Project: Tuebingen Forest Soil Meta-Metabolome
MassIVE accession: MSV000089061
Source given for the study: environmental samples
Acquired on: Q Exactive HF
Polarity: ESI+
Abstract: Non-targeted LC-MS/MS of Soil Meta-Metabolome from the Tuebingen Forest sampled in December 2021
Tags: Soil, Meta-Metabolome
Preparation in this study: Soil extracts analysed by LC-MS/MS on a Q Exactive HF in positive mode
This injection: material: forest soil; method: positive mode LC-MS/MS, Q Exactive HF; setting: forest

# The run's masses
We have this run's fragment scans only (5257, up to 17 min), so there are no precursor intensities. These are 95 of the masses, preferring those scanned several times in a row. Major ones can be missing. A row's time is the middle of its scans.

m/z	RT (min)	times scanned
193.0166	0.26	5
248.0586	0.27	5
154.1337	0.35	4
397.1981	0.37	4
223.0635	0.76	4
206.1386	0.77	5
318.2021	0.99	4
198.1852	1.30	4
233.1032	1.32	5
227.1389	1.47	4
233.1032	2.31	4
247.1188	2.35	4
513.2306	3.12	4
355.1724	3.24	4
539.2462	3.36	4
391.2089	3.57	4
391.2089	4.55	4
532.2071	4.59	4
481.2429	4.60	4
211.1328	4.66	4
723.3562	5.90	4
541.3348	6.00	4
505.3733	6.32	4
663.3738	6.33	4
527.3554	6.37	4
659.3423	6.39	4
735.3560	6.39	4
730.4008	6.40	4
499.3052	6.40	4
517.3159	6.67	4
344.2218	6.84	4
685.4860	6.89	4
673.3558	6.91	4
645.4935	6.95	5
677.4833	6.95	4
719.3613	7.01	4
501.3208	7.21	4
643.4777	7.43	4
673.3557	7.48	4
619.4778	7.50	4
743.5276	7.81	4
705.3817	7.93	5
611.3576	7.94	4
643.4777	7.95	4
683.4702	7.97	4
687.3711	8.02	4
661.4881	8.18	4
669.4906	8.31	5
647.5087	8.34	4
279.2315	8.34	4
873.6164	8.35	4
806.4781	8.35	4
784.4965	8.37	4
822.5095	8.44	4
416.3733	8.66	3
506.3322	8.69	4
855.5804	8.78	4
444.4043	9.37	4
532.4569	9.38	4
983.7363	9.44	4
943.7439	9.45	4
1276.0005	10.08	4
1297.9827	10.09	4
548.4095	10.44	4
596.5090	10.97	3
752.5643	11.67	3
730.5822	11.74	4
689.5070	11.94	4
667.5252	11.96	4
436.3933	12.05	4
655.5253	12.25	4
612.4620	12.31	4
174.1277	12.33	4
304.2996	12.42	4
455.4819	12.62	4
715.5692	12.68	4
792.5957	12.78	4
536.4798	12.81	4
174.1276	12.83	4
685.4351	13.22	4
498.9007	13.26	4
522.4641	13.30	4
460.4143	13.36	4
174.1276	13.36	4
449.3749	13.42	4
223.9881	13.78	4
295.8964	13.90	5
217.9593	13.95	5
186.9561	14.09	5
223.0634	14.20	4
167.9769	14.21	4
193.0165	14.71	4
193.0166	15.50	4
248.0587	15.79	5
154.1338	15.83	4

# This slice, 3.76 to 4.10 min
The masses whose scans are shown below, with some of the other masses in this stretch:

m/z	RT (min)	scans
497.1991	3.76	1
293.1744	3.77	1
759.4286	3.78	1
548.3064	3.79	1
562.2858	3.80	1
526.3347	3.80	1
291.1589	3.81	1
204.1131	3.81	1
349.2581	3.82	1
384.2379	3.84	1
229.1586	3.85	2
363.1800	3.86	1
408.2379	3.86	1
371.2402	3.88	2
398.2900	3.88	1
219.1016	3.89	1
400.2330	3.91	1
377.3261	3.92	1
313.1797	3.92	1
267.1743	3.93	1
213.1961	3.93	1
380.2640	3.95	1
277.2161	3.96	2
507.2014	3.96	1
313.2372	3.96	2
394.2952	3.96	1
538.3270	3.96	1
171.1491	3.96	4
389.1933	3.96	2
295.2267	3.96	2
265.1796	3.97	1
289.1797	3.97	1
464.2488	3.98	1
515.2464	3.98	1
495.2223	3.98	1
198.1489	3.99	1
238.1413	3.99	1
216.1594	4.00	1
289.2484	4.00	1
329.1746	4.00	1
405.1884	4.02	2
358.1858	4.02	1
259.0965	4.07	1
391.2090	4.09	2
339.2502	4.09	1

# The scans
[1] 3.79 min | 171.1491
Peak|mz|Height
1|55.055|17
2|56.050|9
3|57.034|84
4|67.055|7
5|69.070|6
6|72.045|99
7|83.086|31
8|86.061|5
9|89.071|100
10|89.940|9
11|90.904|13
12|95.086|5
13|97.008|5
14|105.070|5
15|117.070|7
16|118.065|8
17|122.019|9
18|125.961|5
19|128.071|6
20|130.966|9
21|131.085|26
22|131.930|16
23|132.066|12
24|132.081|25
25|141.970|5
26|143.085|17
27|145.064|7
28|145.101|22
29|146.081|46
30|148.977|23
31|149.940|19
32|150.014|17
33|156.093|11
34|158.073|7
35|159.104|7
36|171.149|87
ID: Likely formula C9H18N2O ([M+H]+, ion C9H19N2O+). Estimated probability 0.80.
Assigned peaks:
- 55.055 = C4H7+
- 56.050 = C3H6N+
- 57.034 = C3H5O+
- 67.055 = C5H7+
- 69.070 = C5H9+
- 72.045 = C3H6NO+
- 83.086 = C6H11+
- 86.061 = C4H8NO+
- 89.071 = C3H9N2O+
- 95.086 = C7H11+
- 171.149 = C9H19N2O+ (precursor)

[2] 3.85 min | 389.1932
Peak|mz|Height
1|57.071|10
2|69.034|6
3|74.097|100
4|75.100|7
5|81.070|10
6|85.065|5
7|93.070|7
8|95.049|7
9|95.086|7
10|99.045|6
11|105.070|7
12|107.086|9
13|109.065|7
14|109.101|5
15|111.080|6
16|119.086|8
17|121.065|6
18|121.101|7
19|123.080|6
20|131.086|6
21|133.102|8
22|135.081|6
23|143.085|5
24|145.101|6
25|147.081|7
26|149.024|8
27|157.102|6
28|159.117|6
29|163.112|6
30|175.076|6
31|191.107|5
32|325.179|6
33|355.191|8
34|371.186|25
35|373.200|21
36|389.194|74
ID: Likely formula C20H30O6 ([M+Na]+, ion C20H30NaO6+).

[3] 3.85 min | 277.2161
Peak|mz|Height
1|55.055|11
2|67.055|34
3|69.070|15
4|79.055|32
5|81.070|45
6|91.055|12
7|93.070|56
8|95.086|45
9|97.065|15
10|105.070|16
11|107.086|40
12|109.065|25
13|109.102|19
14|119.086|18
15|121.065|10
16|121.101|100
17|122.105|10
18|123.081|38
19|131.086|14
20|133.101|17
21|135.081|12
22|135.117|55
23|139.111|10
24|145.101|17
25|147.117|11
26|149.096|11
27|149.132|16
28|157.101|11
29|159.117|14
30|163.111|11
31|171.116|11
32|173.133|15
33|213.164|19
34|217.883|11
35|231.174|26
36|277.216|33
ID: Composition C18H29O2+; not identified further. Estimated probability 1.00. Class: Fatty Acyls.
Assigned peaks:
- 55.055 = C4H7+
- 67.055 = C5H7+
- 69.070 = C5H9+
- 79.055 = C6H7+
- 81.070 = C6H9+
- 91.055 = C7H7+
- 93.070 = C7H9+
- 95.086 = C7H11+
- 97.065 = C6H9O+
- 105.070 = C8H9+
- 107.086 = C8H11+
- 109.065 = C7H9O+
- 109.102 = C8H13+
- 119.086 = C9H11+
- 121.065 = C8H9O+
- 123.081 = C8H11O+
- 135.081 = C9H11O+
- 139.111 = C9H15O+
- 149.096 = C10H13O+
- 149.132 = C11H17+
- 163.111 = C11H15O+
- 173.133 = C13H17+
- 213.164 = C16H21+
- 231.174 = C16H23O+
- 277.216 = C18H29O2+ (precursor)

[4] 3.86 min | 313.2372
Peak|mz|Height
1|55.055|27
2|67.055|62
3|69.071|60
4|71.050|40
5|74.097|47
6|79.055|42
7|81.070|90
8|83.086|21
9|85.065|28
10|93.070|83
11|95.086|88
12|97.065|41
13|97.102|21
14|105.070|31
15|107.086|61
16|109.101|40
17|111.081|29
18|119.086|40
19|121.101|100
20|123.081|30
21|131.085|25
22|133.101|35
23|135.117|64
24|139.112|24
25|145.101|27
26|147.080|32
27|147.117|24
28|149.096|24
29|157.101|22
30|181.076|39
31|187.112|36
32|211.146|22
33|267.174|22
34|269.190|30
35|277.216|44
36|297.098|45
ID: Composition C18H33O4+; not identified further. Estimated probability 1.00.
Assigned peaks:
- 55.055 = C4H7+
- 67.055 = C5H7+
- 69.071 = C5H9+
- 71.050 = C4H7O+
- 79.055 = C6H7+
- 81.070 = C6H9+
- 83.086 = C6H11+
- 85.065 = C5H9O+
- 93.070 = C7H9+
- 95.086 = C7H11+
- 97.065 = C6H9O+
- 97.102 = C7H13+
- 105.070 = C8H9+
- 107.086 = C8H11+
- 109.101 = C8H13+
- 111.081 = C7H11O+
- 119.086 = C9H11+
- 123.081 = C8H11O+
- 139.112 = C9H15O+
- 147.080 = C10H11O+
- 149.096 = C10H13O+
- 157.101 = C12H13+
- 277.216 = C18H29O2+

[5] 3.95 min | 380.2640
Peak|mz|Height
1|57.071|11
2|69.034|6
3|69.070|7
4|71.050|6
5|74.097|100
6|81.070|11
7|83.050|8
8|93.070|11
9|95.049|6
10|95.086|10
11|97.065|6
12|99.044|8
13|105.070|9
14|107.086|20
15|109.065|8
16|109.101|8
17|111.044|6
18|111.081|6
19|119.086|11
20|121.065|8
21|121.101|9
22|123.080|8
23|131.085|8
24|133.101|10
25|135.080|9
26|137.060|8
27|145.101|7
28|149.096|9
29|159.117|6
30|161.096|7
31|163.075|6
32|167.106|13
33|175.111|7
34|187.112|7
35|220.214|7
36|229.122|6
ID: By mass alone: 149.096 C10H13O+, 135.080 C9H11O+, 123.080 C8H11O+, 121.065 C8H9O+, 119.086 C9H11+, 111.081 C7H11O+, 111.044 C6H7O2+, 109.101 C8H13+, 109.065 C7H9O+, 107.086 C8H11+, 105.070 C8H9+, 99.044 C5H7O2+, 97.065 C6H9O+, 95.086 C7H11+, 95.049 C6H7O+, 93.070 C7H9+, 83.050 C5H7O+, 81.070 C6H9+, 69.070 C5H9+.

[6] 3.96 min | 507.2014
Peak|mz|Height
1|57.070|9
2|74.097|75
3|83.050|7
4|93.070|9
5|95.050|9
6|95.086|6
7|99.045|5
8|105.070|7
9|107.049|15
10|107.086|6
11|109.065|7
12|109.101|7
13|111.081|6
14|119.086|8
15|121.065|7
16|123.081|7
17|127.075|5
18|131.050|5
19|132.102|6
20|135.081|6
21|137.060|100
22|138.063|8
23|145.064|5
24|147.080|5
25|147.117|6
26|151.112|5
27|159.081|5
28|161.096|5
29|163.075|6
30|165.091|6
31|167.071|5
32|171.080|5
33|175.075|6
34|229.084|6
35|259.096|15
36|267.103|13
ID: By mass alone: 165.091 C10H13O2+, 161.096 C11H13O+, 132.102 C6H14NO2+, 123.081 C8H11O+, 121.065 C8H9O+, 119.086 C9H11+, 111.081 C7H11O+, 109.101 C8H13+, 109.065 C7H9O+, 107.086 C8H11+, 107.049 C7H7O+, 105.070 C8H9+, 95.050 C6H7O+, 93.070 C7H9+, 74.097 C4H12N+.

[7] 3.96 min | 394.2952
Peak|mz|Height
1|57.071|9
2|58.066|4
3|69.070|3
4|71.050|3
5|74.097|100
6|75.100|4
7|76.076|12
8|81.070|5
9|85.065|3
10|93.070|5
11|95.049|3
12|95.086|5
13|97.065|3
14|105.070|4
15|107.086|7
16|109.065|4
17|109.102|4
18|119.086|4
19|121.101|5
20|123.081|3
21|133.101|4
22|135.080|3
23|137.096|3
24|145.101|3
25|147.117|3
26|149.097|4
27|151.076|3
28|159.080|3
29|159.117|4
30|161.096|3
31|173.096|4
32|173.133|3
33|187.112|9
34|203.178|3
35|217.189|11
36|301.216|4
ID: Composition C23H40NO4+; not identified further. Estimated probability 0.94.
Assigned peaks:
- 57.071 = C4H9+
- 58.066 = C3H8N+
- 74.097 = C4H12N+
- 76.076 = C3H10NO+
- 81.070 = C6H9+
- 93.070 = C7H9+
- 95.086 = C7H11+
- 107.086 = C8H11+
- 187.112 = C13H15O+

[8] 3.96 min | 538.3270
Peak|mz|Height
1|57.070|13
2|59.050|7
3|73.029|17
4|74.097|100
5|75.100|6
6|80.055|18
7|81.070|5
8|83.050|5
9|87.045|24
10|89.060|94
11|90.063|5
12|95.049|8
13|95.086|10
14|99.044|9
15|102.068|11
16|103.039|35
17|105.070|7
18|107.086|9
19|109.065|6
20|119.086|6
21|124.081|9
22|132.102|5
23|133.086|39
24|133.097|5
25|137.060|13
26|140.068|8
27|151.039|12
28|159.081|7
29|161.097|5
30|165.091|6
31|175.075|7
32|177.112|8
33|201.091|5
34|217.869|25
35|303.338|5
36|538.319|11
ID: By mass alone: 165.091 C10H13O2+, 132.102 C6H14NO2+, 119.086 C9H11+, 109.065 C7H9O+, 107.086 C8H11+, 105.070 C8H9+, 103.039 C4H7O3+, 99.044 C5H7O2+, 95.086 C7H11+, 95.049 C6H7O+, 89.060 C4H9O2+, 81.070 C6H9+. Often a marker: 89.060 (polyethylene glycol unit); isomers are possible.

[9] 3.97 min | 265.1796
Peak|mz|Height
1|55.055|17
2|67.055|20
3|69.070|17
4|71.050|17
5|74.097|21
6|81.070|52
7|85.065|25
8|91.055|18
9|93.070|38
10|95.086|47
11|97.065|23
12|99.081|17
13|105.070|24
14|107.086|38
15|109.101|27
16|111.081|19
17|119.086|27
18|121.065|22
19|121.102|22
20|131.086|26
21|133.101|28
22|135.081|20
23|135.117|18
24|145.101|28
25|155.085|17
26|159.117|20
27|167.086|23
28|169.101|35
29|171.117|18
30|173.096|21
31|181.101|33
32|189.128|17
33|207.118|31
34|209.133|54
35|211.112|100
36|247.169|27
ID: Likely formula C16H24O3 ([M+H]+, ion C16H25O3+). Estimated probability 0.80.
Assigned peaks:
- 55.055 = C4H7+
- 67.055 = C5H7+
- 69.070 = C5H9+
- 71.050 = C4H7O+
- 81.070 = C6H9+
- 85.065 = C5H9O+
- 91.055 = C7H7+
- 93.070 = C7H9+
- 95.086 = C7H11+
- 97.065 = C6H9O+
- 99.081 = C6H11O+
- 105.070 = C8H9+
- 107.086 = C8H11+
- 109.101 = C8H13+
- 111.081 = C7H11O+
- 119.086 = C9H11+
- 121.065 = C8H9O+
- 135.081 = C9H11O+
- 167.086 = C13H11+
- 169.101 = C13H13+
- 171.117 = C13H15+
- 181.101 = C14H13+
- 189.128 = C13H17O+
- 247.169 = C16H23O2+

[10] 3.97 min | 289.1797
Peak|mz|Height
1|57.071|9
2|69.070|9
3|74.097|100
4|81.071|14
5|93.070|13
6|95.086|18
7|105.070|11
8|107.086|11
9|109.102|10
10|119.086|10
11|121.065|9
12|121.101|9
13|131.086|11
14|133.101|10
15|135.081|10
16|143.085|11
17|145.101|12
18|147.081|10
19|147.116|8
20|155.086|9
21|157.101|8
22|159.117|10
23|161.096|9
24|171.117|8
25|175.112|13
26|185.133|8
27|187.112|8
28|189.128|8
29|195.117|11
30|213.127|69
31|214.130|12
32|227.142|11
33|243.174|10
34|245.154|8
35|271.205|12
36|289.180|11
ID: Likely formula C18H24O3 ([M+H]+, ion C18H25O3+). Estimated probability 0.84.
Assigned peaks:
- 57.071 = C4H9+
- 69.070 = C5H9+
- 81.071 = C6H9+
- 93.070 = C7H9+
- 95.086 = C7H11+
- 105.070 = C8H9+
- 107.086 = C8H11+
- 109.102 = C8H13+
- 119.086 = C9H11+
- 121.065 = C8H9O+
- 135.081 = C9H11O+
- 143.085 = C11H11+
- 147.081 = C10H11O+
- 155.086 = C12H11+
- 157.101 = C12H13+
- 161.096 = C11H13O+
- 171.117 = C13H15+
- 175.112 = C12H15O+
- 185.133 = C14H17+
- 187.112 = C13H15O+
- 189.128 = C13H17O+
- 195.117 = C15H15+
- 213.127 = C15H17O+
- 227.142 = C16H19O+
- 243.174 = C17H23O+
- 245.154 = C16H21O2+
- 289.180 = C18H25O3+ (precursor)
Candidates for C18H24O3 [M+H]+, with the chance of each:
- CC(=O)CCC1(C)C(=O)CCC2(C)c3cocc3CCC12: 0.06
- CCC(=O)OC1c2c(C)coc2CC2=CCCC(C)C21C: 0.05
- none of these: 0.89

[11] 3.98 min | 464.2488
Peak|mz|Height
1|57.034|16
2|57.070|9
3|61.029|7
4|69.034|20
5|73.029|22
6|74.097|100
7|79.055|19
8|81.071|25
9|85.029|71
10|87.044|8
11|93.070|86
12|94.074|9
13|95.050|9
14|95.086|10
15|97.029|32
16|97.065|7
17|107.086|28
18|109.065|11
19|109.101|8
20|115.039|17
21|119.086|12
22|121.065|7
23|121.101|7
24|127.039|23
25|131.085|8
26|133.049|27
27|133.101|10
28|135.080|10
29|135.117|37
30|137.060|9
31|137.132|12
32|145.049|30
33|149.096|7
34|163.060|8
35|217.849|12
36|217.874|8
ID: Composition C21H38NO10+; not identified further. Estimated probability 1.00. Class: Prenol lipids.
Assigned peaks:
- 57.034 = C3H5O+
- 57.070 = C4H9+
- 61.029 = C2H5O2+
- 69.034 = C4H5O+
- 73.029 = C3H5O2+
- 79.055 = C6H7+
- 81.071 = C6H9+
- 85.029 = C4H5O2+
- 87.044 = C4H7O2+
- 93.070 = C7H9+
- 95.050 = C6H7O+
- 95.086 = C7H11+
- 97.029 = C5H5O2+
- 97.065 = C6H9O+
- 107.086 = C8H11+
- 109.065 = C7H9O+
- 109.101 = C8H13+
- 115.039 = C5H7O3+
- 119.086 = C9H11+
- 121.065 = C8H9O+
- 127.039 = C6H7O3+
- 133.049 = C5H9O4+
- 135.080 = C9H11O+
- 137.060 = C8H9O2+
- 137.132 = C10H17+
- 145.049 = C6H9O4+
- 149.096 = C10H13O+
- 163.060 = C6H11O5+

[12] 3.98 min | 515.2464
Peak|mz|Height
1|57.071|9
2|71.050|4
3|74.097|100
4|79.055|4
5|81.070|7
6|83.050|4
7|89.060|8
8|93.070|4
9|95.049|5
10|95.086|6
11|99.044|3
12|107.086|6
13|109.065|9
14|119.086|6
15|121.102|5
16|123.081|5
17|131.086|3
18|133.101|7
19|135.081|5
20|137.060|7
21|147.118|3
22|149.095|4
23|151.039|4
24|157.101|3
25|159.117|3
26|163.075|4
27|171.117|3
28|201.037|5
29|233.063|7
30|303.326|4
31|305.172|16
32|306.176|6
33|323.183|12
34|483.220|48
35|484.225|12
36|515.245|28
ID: Precursor loses CH4O to 483.220. By mass alone: 137.060 C8H9O2+, 119.086 C9H11+, 109.065 C7H9O+, 107.086 C8H11+, 95.086 C7H11+, 89.060 C4H9O2+, 81.070 C6H9+.

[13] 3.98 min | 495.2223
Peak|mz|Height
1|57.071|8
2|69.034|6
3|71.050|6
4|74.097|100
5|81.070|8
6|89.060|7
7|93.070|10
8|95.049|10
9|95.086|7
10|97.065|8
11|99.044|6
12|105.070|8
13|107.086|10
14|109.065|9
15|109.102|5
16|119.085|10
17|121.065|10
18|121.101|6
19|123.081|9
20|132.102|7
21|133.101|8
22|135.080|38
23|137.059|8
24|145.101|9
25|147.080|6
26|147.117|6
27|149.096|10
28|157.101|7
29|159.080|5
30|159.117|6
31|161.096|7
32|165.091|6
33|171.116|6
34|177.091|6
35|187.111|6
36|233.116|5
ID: Best ion formula, uncertain: C25H35O10+. Much of the strong signal is not assigned to this ion.

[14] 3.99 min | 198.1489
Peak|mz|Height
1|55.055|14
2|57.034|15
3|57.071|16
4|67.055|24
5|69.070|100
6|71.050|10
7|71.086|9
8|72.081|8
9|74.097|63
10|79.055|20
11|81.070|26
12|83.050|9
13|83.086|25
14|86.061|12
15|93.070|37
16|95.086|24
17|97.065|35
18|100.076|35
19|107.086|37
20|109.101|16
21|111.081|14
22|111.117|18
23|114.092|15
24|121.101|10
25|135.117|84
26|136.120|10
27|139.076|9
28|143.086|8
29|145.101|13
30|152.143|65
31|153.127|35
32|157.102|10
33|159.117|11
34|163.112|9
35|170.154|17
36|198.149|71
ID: Best ion formula, uncertain: C11H20NO2+. Estimated probability 0.72.
Assigned peaks:
- 55.055 = C4H7+
- 57.034 = C3H5O+
- 57.071 = C4H9+
- 67.055 = C5H7+
- 69.070 = C5H9+
- 71.050 = C4H7O+
- 71.086 = C5H11+
- 72.081 = C4H10N+
- 74.097 = C4H12N+
- 79.055 = C6H7+
- 81.070 = C6H9+
- 83.050 = C5H7O+
- 83.086 = C6H11+
- 86.061 = C4H8NO+
- 93.070 = C7H9+
- 95.086 = C7H11+
- 97.065 = C6H9O+
- 100.076 = C5H10NO+
- 107.086 = C8H11+
- 109.101 = C8H13+
- 111.081 = C7H11O+
- 111.117 = C8H15+
- 114.092 = C6H12NO+
- 139.076 = C8H11O2+
- 152.143 = C10H18N+
- 153.127 = C10H17O+
- 163.112 = C11H15O+
- 170.154 = C10H20NO+
- 198.149 = C11H20NO2+ (precursor)

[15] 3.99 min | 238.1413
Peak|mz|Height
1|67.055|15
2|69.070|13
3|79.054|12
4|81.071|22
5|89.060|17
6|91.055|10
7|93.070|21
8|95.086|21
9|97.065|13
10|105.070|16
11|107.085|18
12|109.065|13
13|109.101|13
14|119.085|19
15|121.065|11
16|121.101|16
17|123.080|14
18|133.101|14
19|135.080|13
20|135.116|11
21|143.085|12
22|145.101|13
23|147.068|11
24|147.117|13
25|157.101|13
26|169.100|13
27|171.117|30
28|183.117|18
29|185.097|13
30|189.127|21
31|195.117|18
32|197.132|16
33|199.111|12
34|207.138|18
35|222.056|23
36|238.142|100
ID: Composition C11H21NNaO3+; not identified further. Another ion of the same compound would help confirm this. Estimated probability 0.95.
Assigned peaks:
- 67.055 = C5H7+
- 69.070 = C5H9+
- 79.054 = C6H7+
- 81.071 = C6H9+
- 91.055 = C7H7+
- 93.070 = C7H9+
- 95.086 = C7H11+
- 97.065 = C6H9O+
- 105.070 = C8H9+
- 107.085 = C8H11+
- 109.065 = C7H9O+
- 109.101 = C8H13+
- 119.085 = C9H11+
- 121.065 = C8H9O+
- 123.080 = C8H11O+
- 135.080 = C9H11O+
- 143.085 = C11H11+
- 238.142 = C11H21NNaO3+ (precursor)

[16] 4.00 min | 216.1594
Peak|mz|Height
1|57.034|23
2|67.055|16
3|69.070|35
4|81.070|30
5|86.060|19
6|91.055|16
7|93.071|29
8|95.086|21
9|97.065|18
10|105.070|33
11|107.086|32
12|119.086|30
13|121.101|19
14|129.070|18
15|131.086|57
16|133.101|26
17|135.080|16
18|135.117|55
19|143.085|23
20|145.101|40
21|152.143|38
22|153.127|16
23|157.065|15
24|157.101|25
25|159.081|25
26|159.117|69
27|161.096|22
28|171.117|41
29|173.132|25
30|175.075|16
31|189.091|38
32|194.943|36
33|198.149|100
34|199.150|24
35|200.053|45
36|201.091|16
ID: Composition C11H22NO3+; not identified further. Estimated probability 0.97.
Assigned peaks:
- 57.034 = C3H5O+
- 67.055 = C5H7+
- 69.070 = C5H9+
- 81.070 = C6H9+
- 91.055 = C7H7+
- 93.071 = C7H9+
- 95.086 = C7H11+
- 97.065 = C6H9O+
- 105.070 = C8H9+
- 107.086 = C8H11+
- 119.086 = C9H11+
- 135.080 = C9H11O+
- 152.143 = C10H18N+
- 153.127 = C10H17O+
- 198.149 = C11H20NO2+

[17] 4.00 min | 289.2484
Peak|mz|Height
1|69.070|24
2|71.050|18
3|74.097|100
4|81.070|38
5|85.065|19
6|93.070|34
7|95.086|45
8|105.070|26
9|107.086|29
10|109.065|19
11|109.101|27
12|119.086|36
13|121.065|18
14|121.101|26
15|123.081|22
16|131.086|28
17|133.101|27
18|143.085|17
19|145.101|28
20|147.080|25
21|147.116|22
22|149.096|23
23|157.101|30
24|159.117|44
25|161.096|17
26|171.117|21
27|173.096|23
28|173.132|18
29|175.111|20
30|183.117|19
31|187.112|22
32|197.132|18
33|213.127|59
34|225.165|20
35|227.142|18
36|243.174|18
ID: Best ion formula, uncertain: C15H33N2O3+. This scan alone may not settle the call. Estimated probability 0.83.
Assigned peaks:
- 69.070 = C5H9+
- 71.050 = C4H7O+
- 74.097 = C4H12N+
- 81.070 = C6H9+
- 85.065 = C5H9O+
- 93.070 = C7H9+
- 95.086 = C7H11+
- 105.070 = C8H9+
- 107.086 = C8H11+
- 109.065 = C7H9O+
- 109.101 = C8H13+
- 119.086 = C9H11+
- 121.065 = C8H9O+
- 123.081 = C8H11O+
- 143.085 = C11H11+
- 147.080 = C10H11O+
- 149.096 = C10H13O+
- 157.101 = C12H13+

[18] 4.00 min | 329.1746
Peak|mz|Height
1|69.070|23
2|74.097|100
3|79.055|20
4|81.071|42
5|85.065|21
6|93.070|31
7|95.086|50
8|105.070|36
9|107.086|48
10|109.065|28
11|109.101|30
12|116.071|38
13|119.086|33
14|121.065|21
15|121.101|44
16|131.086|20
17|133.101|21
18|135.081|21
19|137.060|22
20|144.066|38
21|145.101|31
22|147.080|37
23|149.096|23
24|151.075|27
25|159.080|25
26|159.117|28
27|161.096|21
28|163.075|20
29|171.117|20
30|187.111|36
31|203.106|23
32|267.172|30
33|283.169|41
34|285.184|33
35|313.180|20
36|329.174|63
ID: Composition C20H25O4+; not identified further. Estimated probability 0.99.
Assigned peaks:
- 69.070 = C5H9+
- 79.055 = C6H7+
- 81.071 = C6H9+
- 85.065 = C5H9O+
- 93.070 = C7H9+
- 95.086 = C7H11+
- 105.070 = C8H9+
- 107.086 = C8H11+
- 109.065 = C7H9O+
- 109.101 = C8H13+
- 119.086 = C9H11+
- 121.065 = C8H9O+
- 135.081 = C9H11O+
- 137.060 = C8H9O2+
- 147.080 = C10H11O+
- 149.096 = C10H13O+
- 151.075 = C9H11O2+
- 159.080 = C11H11O+
- 161.096 = C11H13O+
- 163.075 = C10H11O2+
- 171.117 = C13H15+
- 187.111 = C13H15O+
- 203.106 = C13H15O2+
- 283.169 = C19H23O2+
- 285.184 = C19H25O2+
- 329.174 = C20H25O4+ (precursor)

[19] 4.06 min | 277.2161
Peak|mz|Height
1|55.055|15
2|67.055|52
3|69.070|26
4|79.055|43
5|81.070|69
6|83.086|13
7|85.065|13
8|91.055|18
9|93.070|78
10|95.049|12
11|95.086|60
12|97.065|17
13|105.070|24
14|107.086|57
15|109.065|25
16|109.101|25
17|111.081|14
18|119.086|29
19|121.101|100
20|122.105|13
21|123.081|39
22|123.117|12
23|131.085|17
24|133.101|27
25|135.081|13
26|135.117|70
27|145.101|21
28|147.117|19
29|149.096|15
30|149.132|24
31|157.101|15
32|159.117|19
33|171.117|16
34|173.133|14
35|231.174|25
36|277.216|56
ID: Composition C18H29O2+; not identified further. Estimated probability 1.00.
Assigned peaks:
- 55.055 = C4H7+
- 67.055 = C5H7+
- 69.070 = C5H9+
- 79.055 = C6H7+
- 81.070 = C6H9+
- 83.086 = C6H11+
- 85.065 = C5H9O+
- 91.055 = C7H7+
- 93.070 = C7H9+
- 95.049 = C6H7O+
- 95.086 = C7H11+
- 97.065 = C6H9O+
- 105.070 = C8H9+
- 107.086 = C8H11+
- 109.065 = C7H9O+
- 109.101 = C8H13+
- 111.081 = C7H11O+
- 119.086 = C9H11+
- 123.081 = C8H11O+
- 135.081 = C9H11O+
- 149.096 = C10H13O+
- 149.132 = C11H17+
- 173.133 = C13H17+
- 231.174 = C16H23O+
- 277.216 = C18H29O2+ (precursor)

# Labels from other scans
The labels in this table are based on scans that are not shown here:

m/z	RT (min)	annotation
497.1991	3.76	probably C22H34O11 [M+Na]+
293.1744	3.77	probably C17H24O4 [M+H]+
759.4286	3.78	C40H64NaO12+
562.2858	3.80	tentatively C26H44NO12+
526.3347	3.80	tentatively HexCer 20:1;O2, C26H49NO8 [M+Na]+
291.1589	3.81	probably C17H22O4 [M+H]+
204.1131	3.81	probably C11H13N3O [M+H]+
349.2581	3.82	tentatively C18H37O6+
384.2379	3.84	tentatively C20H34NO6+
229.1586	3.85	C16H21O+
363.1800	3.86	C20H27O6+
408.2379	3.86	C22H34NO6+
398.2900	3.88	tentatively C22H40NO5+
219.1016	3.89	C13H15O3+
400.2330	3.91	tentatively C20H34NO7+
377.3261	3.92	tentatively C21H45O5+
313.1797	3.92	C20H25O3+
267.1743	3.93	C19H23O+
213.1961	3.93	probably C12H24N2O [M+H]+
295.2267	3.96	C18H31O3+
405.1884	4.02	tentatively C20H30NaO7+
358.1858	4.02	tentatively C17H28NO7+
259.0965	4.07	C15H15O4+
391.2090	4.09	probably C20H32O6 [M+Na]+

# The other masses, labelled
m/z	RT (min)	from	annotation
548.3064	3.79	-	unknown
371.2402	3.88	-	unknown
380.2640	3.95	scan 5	unknown
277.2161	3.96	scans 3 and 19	C18H29O2+
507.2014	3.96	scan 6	unknown
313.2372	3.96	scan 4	C18H33O4+
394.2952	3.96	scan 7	C23H40NO4+
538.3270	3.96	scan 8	unknown
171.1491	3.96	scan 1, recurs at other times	probably C9H18N2O [M+H]+ (perhaps background, or a peak's tail)
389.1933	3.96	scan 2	probably C20H30O6 [M+Na]+
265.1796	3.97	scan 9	probably C16H24O3 [M+H]+
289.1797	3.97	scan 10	probably C18H24O3 [M+H]+
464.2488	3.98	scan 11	C21H38NO10+
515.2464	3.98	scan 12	unknown
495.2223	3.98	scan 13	tentatively C25H35O10+ (the spectrum may be mixed)
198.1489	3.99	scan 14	tentatively C11H20NO2+
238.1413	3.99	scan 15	probably C11H21NNaO3+
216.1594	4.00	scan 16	C11H22NO3+
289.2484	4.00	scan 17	tentatively C15H33N2O3+
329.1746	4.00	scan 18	C20H25O4+
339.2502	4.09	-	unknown